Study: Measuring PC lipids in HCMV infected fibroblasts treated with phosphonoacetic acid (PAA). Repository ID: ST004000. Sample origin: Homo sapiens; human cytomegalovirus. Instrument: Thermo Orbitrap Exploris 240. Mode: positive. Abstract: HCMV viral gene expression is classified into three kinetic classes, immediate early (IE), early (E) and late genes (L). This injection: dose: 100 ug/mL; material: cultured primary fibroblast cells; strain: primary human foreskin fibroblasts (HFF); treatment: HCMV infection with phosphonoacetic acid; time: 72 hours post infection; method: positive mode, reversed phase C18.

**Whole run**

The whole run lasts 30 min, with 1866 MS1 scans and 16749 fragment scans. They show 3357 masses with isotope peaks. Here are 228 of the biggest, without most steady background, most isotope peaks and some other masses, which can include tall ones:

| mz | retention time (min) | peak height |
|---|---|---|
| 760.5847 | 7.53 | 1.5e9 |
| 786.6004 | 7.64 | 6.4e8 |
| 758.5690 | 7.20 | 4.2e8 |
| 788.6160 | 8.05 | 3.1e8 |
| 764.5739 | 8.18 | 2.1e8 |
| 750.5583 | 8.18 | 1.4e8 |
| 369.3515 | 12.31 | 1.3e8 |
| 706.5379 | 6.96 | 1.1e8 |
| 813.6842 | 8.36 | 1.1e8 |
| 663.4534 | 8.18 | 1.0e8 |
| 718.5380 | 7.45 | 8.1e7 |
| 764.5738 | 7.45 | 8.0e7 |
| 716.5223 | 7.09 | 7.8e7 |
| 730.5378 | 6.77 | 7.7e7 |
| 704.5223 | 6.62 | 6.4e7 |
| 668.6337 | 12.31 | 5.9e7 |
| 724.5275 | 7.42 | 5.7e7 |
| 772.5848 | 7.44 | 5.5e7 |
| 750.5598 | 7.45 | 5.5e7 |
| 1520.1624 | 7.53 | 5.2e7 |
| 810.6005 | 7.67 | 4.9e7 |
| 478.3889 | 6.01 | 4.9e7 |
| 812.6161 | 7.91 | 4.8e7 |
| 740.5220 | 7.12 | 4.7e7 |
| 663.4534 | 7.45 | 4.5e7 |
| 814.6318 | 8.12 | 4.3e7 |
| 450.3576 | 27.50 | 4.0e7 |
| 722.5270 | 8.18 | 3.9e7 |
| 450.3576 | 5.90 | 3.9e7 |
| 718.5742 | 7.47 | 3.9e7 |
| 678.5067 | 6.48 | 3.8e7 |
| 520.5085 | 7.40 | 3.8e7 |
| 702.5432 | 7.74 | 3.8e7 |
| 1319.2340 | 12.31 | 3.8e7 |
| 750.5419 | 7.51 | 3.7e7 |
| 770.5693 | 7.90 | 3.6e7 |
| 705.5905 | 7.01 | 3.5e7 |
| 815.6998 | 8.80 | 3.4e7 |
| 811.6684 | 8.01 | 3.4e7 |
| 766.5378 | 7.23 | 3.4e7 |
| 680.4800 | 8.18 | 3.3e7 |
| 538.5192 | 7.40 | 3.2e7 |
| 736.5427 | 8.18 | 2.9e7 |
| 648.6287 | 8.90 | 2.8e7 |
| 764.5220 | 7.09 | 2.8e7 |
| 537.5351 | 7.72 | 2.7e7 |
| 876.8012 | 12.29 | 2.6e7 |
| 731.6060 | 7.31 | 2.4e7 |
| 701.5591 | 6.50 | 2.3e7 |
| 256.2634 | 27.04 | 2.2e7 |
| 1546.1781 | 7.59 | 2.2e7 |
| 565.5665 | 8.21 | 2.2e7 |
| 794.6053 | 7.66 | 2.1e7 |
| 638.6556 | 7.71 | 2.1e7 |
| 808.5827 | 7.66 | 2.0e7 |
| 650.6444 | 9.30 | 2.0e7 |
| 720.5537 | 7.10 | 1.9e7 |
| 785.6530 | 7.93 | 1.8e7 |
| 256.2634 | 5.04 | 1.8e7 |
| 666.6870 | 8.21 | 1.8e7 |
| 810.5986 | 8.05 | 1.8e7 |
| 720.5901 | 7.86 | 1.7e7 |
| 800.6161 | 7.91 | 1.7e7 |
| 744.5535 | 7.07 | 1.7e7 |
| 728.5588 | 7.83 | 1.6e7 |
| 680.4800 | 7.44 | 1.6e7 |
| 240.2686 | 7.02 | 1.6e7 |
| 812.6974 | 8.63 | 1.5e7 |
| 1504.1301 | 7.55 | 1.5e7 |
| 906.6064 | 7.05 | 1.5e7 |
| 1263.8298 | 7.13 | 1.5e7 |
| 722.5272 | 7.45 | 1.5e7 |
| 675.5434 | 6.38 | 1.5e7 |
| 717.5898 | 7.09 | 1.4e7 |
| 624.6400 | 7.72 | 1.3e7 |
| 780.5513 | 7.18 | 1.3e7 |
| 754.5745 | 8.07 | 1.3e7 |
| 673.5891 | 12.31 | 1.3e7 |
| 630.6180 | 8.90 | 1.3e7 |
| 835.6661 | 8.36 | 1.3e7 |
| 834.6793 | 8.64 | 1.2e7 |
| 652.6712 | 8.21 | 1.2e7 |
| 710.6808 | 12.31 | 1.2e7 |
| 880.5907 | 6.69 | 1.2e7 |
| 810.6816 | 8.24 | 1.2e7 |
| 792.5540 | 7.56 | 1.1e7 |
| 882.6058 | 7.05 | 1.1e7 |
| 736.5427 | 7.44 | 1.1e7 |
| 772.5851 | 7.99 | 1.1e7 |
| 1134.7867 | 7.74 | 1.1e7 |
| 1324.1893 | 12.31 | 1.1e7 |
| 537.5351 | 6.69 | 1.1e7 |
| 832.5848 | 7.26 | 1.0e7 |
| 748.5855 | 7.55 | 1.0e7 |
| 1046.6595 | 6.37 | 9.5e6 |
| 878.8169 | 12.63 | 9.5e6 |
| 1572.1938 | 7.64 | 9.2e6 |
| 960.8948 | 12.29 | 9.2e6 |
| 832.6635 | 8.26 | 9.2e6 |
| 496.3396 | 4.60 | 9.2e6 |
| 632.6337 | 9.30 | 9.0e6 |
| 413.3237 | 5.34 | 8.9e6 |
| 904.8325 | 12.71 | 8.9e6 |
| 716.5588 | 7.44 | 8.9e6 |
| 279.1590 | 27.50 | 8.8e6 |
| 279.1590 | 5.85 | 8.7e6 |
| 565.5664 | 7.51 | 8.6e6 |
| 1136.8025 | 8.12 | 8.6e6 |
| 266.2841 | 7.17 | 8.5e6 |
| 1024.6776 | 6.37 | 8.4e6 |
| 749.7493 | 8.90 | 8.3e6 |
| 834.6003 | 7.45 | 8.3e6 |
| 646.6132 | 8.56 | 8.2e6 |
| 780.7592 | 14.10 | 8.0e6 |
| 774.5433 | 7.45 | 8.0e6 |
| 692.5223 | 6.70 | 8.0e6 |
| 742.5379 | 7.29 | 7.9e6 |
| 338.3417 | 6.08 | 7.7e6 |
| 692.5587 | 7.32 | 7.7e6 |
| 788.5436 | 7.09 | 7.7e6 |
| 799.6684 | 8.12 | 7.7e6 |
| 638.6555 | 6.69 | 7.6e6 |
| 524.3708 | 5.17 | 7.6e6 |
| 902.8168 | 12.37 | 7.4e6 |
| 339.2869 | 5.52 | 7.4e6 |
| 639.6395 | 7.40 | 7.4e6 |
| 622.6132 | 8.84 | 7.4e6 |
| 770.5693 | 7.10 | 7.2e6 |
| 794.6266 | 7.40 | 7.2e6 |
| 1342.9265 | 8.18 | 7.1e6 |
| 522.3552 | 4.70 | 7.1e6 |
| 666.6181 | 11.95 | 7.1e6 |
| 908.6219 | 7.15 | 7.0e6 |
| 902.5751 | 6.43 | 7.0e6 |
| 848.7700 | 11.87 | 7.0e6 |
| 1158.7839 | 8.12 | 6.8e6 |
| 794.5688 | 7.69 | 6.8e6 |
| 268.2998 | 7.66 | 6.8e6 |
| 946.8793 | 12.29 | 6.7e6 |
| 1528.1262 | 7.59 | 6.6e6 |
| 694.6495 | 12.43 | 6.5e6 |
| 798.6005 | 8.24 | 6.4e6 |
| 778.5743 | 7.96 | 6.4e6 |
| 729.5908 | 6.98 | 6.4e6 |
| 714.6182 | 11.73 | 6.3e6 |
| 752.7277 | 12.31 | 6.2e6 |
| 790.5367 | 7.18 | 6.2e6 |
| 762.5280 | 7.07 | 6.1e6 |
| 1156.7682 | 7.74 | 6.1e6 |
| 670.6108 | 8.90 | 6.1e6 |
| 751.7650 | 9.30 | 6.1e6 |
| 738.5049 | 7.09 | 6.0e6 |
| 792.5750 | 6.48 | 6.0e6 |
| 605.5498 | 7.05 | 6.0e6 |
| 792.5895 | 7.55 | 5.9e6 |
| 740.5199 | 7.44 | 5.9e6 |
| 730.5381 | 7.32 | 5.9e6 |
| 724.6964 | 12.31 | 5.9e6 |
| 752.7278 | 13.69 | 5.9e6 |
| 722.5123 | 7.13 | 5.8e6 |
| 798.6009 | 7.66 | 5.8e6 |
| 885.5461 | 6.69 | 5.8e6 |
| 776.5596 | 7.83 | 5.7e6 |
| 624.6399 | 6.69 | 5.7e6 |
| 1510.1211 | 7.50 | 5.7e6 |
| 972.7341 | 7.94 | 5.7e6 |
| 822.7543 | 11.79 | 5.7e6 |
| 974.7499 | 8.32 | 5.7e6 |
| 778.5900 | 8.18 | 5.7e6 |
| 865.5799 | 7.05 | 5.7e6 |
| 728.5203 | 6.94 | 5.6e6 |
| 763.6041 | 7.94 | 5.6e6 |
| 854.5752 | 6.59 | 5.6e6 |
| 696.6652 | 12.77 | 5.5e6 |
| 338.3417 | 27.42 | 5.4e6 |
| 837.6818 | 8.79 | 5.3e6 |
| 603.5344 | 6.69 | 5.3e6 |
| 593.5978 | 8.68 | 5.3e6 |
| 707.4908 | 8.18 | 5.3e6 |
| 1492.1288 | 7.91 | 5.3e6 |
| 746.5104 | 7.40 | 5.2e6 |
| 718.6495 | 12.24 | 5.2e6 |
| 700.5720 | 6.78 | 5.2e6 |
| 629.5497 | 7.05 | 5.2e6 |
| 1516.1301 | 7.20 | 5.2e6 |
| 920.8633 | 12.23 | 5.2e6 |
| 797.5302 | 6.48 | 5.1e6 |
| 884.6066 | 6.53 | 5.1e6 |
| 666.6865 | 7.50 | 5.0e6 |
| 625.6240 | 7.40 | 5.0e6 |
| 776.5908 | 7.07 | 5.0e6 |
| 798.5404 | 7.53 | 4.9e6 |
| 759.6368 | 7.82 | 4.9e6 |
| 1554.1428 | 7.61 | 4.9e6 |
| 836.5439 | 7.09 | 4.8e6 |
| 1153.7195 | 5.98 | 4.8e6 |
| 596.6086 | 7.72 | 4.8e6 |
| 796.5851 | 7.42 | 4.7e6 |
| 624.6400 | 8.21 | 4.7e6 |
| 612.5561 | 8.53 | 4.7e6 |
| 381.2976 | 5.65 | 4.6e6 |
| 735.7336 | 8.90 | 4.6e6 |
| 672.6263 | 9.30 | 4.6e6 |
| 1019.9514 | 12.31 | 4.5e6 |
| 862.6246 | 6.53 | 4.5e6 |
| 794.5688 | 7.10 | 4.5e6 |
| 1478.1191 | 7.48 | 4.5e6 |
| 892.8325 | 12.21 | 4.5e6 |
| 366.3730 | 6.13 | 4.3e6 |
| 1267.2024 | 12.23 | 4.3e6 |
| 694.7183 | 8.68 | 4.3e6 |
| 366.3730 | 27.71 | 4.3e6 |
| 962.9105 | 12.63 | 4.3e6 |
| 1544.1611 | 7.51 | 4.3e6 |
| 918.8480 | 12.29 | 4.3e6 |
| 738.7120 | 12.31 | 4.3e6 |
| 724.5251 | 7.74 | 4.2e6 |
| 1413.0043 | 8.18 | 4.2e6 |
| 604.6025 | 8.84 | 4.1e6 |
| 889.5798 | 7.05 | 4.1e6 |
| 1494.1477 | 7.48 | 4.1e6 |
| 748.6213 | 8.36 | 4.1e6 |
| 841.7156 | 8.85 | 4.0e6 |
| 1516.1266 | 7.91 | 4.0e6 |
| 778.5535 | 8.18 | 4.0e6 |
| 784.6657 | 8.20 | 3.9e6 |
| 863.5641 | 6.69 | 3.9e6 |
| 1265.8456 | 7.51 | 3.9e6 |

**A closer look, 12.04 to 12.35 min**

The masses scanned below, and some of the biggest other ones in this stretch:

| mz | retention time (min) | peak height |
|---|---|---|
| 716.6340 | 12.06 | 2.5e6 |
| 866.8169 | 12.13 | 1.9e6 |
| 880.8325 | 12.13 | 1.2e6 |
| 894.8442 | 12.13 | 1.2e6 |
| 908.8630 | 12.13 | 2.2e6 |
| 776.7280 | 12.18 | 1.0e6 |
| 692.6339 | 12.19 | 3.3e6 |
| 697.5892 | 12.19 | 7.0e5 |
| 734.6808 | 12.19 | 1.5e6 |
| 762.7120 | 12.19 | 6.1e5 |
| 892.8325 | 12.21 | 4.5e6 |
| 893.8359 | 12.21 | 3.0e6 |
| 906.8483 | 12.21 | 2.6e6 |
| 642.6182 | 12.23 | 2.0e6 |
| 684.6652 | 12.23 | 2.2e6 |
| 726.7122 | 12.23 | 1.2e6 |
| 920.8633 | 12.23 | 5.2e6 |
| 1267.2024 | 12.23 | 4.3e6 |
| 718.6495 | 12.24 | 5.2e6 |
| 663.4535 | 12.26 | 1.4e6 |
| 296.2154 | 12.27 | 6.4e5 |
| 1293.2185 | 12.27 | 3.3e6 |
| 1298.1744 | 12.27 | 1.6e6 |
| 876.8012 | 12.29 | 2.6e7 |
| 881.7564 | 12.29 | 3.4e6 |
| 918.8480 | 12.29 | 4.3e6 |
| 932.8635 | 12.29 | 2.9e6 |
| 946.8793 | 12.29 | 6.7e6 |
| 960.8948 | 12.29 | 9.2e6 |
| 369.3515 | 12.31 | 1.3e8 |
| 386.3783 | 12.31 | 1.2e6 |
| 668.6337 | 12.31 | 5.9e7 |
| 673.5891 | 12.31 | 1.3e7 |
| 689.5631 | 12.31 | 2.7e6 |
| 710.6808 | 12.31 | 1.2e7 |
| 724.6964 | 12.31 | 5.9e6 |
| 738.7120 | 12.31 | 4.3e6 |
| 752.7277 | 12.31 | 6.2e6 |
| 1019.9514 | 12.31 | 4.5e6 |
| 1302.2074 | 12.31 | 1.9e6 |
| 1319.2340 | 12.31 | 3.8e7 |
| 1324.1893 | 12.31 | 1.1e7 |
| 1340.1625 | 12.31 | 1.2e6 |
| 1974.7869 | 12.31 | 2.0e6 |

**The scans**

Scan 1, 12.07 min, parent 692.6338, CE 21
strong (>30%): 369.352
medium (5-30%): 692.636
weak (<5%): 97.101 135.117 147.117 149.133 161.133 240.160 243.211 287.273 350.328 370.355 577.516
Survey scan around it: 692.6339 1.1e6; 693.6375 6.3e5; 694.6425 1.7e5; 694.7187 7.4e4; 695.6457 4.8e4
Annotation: Level 3: CE 20:3 | C47H78O2 | [M+NH4]+. The chain is known only by its carbons and double bonds.

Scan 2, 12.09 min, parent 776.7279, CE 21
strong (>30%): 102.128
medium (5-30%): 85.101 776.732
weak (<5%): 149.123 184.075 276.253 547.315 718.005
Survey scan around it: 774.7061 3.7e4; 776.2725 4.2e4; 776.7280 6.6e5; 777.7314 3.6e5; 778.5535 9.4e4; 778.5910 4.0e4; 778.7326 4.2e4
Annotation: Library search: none. No confident formula.

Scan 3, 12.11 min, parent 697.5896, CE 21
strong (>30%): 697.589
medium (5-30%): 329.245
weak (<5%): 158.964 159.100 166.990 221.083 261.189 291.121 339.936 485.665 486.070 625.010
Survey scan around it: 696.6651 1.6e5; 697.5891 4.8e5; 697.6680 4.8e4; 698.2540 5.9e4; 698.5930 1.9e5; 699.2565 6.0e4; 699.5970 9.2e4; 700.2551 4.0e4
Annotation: Elutes with scan 1, and together they fit one molecule, C47H78O2, as [M+NH4]+ there and [M+Na]+ here. Probably CE 20:3, C47H78O2, as [M+Na]+. This ion alone may not settle the call. (p = 0.85)

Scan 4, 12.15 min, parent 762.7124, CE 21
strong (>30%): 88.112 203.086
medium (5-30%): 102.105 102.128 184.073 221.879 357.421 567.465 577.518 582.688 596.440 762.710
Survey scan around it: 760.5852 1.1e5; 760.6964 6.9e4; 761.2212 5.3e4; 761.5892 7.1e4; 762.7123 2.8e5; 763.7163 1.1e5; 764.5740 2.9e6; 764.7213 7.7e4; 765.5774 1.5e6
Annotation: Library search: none. No confident formula.

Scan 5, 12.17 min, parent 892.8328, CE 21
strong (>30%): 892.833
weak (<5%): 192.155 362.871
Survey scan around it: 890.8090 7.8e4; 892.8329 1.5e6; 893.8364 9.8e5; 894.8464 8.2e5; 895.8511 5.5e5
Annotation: Best ion formula, uncertain: C56H110NO6+. A better scan would help confirm this.

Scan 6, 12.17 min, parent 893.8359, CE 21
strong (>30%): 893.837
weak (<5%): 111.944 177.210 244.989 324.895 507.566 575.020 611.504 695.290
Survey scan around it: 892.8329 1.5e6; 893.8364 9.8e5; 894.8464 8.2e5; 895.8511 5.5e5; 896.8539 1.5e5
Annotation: Best ion formula, uncertain: C56H110NO6+. The selected precursor is its M+1 isotope peak.

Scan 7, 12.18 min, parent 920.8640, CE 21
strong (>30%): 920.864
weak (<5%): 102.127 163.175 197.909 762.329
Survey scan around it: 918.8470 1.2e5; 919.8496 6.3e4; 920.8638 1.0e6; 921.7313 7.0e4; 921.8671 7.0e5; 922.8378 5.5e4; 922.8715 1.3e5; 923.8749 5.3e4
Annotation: Best ion formula, uncertain: C58H114NO6+.

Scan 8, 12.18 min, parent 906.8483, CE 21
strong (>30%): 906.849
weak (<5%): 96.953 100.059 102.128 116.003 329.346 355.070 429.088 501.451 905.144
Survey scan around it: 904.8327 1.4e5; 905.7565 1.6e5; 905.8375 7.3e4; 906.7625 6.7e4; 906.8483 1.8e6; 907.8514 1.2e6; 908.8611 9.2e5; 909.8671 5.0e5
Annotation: Ion formula C57H112NO6+; adduct and structure open. A better scan would help confirm this.

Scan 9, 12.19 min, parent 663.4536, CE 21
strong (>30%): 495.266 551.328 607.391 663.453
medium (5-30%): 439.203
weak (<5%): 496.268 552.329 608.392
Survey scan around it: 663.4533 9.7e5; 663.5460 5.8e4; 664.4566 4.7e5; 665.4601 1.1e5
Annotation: [M+H]+ of C42H63O4P, probably Tris(2,4-di-tert-butylphenyl)phosphate, CC(C)(C)c1ccc(OP(=O)(Oc2ccc(C(C)(C)C)cc2C(C)(C)C)Oc2ccc(C(C)(C)C)cc2C(C)(C)C)c(C(C)(C)C)c1. (p = 0.81). Likely class: Organic phosphoric acids and derivatives.
Possible structures for C42H63O4P [M+H]+ (probability):
- Tris(2,4-di-tert-butylphenyl)phosphate, CC(C)(C)c1ccc(OP(=O)(Oc2ccc(C(C)(C)C)cc2C(C)(C)C)Oc2ccc(C(C)(C)C)cc2C(C)(C)C)c(C(C)(C)C)c1 0.81
- none of these 0.19

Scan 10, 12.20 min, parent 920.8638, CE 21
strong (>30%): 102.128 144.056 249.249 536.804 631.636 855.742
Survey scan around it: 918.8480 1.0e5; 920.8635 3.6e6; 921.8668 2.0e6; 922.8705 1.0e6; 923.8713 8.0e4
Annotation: Best ion formula, uncertain: C58H114NO6+.

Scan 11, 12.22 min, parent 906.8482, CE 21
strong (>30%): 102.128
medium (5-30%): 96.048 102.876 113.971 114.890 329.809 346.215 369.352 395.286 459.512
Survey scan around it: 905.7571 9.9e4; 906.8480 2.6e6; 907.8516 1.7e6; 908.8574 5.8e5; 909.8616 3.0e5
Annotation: Best ion formula, uncertain: C57H112NO6+. (p = 0.89)

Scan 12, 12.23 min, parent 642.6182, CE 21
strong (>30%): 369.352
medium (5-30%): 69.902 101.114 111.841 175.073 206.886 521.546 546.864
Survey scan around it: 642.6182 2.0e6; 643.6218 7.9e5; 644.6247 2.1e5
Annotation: Level 3: CE 16:0 | C43H76O2 | [M+NH4]+.

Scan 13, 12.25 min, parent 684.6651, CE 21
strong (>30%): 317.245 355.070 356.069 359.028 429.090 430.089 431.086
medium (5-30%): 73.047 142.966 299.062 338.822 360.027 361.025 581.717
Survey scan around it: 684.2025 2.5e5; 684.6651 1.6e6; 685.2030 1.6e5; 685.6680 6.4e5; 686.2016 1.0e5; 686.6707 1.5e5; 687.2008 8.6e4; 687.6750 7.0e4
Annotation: Likely siloxane background ion. (p = 0.95)

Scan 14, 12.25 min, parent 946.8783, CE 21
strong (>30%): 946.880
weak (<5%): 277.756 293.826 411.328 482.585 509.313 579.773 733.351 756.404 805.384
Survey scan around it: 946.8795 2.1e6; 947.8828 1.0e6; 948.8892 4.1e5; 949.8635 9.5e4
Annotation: Best ion formula, uncertain: C60H116NO6+. A better scan would help confirm this.

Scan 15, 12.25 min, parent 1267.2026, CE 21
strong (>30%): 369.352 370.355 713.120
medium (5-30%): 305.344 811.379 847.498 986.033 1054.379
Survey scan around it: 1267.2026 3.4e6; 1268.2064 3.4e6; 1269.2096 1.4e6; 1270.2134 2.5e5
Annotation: Elutes with scan 12, and together they fit one molecule, C43H76O2, as [M+NH4]+ there and [2M+NH4]+ here. The ion is then C86H156NO4+.

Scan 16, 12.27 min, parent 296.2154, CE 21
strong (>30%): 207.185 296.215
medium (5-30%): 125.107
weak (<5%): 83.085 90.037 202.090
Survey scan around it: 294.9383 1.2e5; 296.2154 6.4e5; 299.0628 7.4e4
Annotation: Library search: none. Ranked ion formulas (unconfirmed): C16H30N3S+, score 0.87. The first would be C16H29N3S as [M+H]+. Under C16H30N3S+: fragments: 207.185 C13H23N2+, 125.107 C7H13N2+.

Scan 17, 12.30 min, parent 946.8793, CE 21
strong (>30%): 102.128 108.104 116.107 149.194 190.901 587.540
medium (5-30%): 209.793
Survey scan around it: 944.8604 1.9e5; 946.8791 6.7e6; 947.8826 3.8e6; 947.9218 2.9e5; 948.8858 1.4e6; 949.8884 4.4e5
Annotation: Best ion formula, uncertain: C60H116NO6+. (p = 0.75)

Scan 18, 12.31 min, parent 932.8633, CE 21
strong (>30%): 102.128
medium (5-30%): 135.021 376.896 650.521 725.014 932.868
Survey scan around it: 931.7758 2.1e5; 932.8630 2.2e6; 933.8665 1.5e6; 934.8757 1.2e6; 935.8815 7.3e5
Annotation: Best ion formula, uncertain: C59H114NO6+. A better scan would help confirm this. (p = 0.88)

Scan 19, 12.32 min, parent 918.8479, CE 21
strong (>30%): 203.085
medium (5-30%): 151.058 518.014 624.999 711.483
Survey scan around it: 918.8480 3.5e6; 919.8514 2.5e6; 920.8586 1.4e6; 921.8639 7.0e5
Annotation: Best ion formula, uncertain: C58H112NO6+.

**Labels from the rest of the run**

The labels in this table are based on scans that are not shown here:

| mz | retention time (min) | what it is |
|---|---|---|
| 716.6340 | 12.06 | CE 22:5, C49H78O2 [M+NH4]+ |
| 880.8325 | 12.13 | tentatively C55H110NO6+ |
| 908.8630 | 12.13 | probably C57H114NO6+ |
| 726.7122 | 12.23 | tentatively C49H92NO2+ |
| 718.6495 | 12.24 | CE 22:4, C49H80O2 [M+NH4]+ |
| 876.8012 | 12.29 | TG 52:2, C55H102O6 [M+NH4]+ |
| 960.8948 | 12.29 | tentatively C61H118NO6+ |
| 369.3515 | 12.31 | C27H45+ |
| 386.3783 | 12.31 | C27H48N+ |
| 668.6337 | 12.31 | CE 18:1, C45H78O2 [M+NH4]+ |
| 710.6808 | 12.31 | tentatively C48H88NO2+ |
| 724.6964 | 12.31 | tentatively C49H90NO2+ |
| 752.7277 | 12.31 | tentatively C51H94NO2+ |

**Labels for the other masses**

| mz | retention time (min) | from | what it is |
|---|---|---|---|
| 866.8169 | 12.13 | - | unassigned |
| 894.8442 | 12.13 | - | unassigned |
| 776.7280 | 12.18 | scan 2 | unassigned |
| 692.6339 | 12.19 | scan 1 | CE 20:3, C47H78O2 [M+NH4]+ |
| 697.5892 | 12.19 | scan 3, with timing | probably [M+Na]+ of the molecule that gives 692.6339 (CE 20:3) |
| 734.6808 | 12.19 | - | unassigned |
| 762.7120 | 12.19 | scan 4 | unassigned |
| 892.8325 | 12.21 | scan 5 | tentatively C56H110NO6+ |
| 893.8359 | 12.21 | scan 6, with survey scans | probably an isotope peak of 892.8325 |
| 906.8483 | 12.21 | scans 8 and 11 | probably C57H112NO6+ |
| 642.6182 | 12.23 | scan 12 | CE 16:0, C43H76O2 [M+NH4]+ |
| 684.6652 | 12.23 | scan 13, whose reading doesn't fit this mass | unassigned |
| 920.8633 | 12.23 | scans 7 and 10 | tentatively C58H114NO6+ |
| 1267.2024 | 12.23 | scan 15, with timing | probably [2M+NH4]+ of the molecule that gives 642.6182 (CE 16:0) |
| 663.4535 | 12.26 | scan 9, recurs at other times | likely Tris(2,4-di-tert-butylphenyl)phosphate, C42H63O4P [M+H]+, usually a lab contaminant (perhaps background, or a peak's tail) |
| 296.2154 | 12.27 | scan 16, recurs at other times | unassigned (perhaps background, or a peak's tail) |
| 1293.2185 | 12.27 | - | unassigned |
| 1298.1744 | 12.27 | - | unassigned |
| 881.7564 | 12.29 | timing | probably [M+Na]+ of the molecule that gives 876.8012 (TG 52:2) |
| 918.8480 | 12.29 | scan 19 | tentatively C58H112NO6+ |
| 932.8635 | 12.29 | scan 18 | tentatively C59H114NO6+ |
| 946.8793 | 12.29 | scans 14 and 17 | tentatively C60H116NO6+ |
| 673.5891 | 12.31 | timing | probably [M+Na]+ of the molecule that gives 668.6337 (CE 18:1) |
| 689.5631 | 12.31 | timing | probably [M+K]+ of the molecule that gives 668.6337 (CE 18:1) |
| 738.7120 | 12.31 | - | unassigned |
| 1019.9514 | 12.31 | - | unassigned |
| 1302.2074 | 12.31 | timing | probably [2M+H]+ of the molecule that gives 668.6337 (CE 18:1) |
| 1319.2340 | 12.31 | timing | probably [2M+NH4]+ of the molecule that gives 668.6337 (CE 18:1) |
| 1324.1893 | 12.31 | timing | probably [2M+Na]+ of the molecule that gives 668.6337 (CE 18:1) |
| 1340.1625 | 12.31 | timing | probably [2M+K]+ of the molecule that gives 668.6337 (CE 18:1) |
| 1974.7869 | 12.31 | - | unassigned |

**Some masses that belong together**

- At 12.19 min, 2 masses probably come from one molecule, CE 20:3 (C47H78O2): 692.6339 [M+NH4]+ and 697.5892 [M+Na]+.
- At 12.23 min, 2 masses probably come from one molecule, CE 16:0 (C43H76O2): 642.6182 [M+NH4]+ and 1267.2024 [2M+NH4]+.
- At 12.29 min, 2 masses probably come from one molecule, TG 52:2 (C55H102O6): 876.8012 [M+NH4]+ and 881.7564 [M+Na]+.
- At 12.31 min, 7 masses probably come from one molecule, CE 18:1 (C45H78O2): 668.6337 [M+NH4]+, 673.5891 [M+Na]+, 689.5631 [M+K]+, 1302.2074 [2M+H]+, 1324.1893 [2M+Na]+, 1319.2340 [2M+NH4]+ and 1340.1625 [2M+K]+.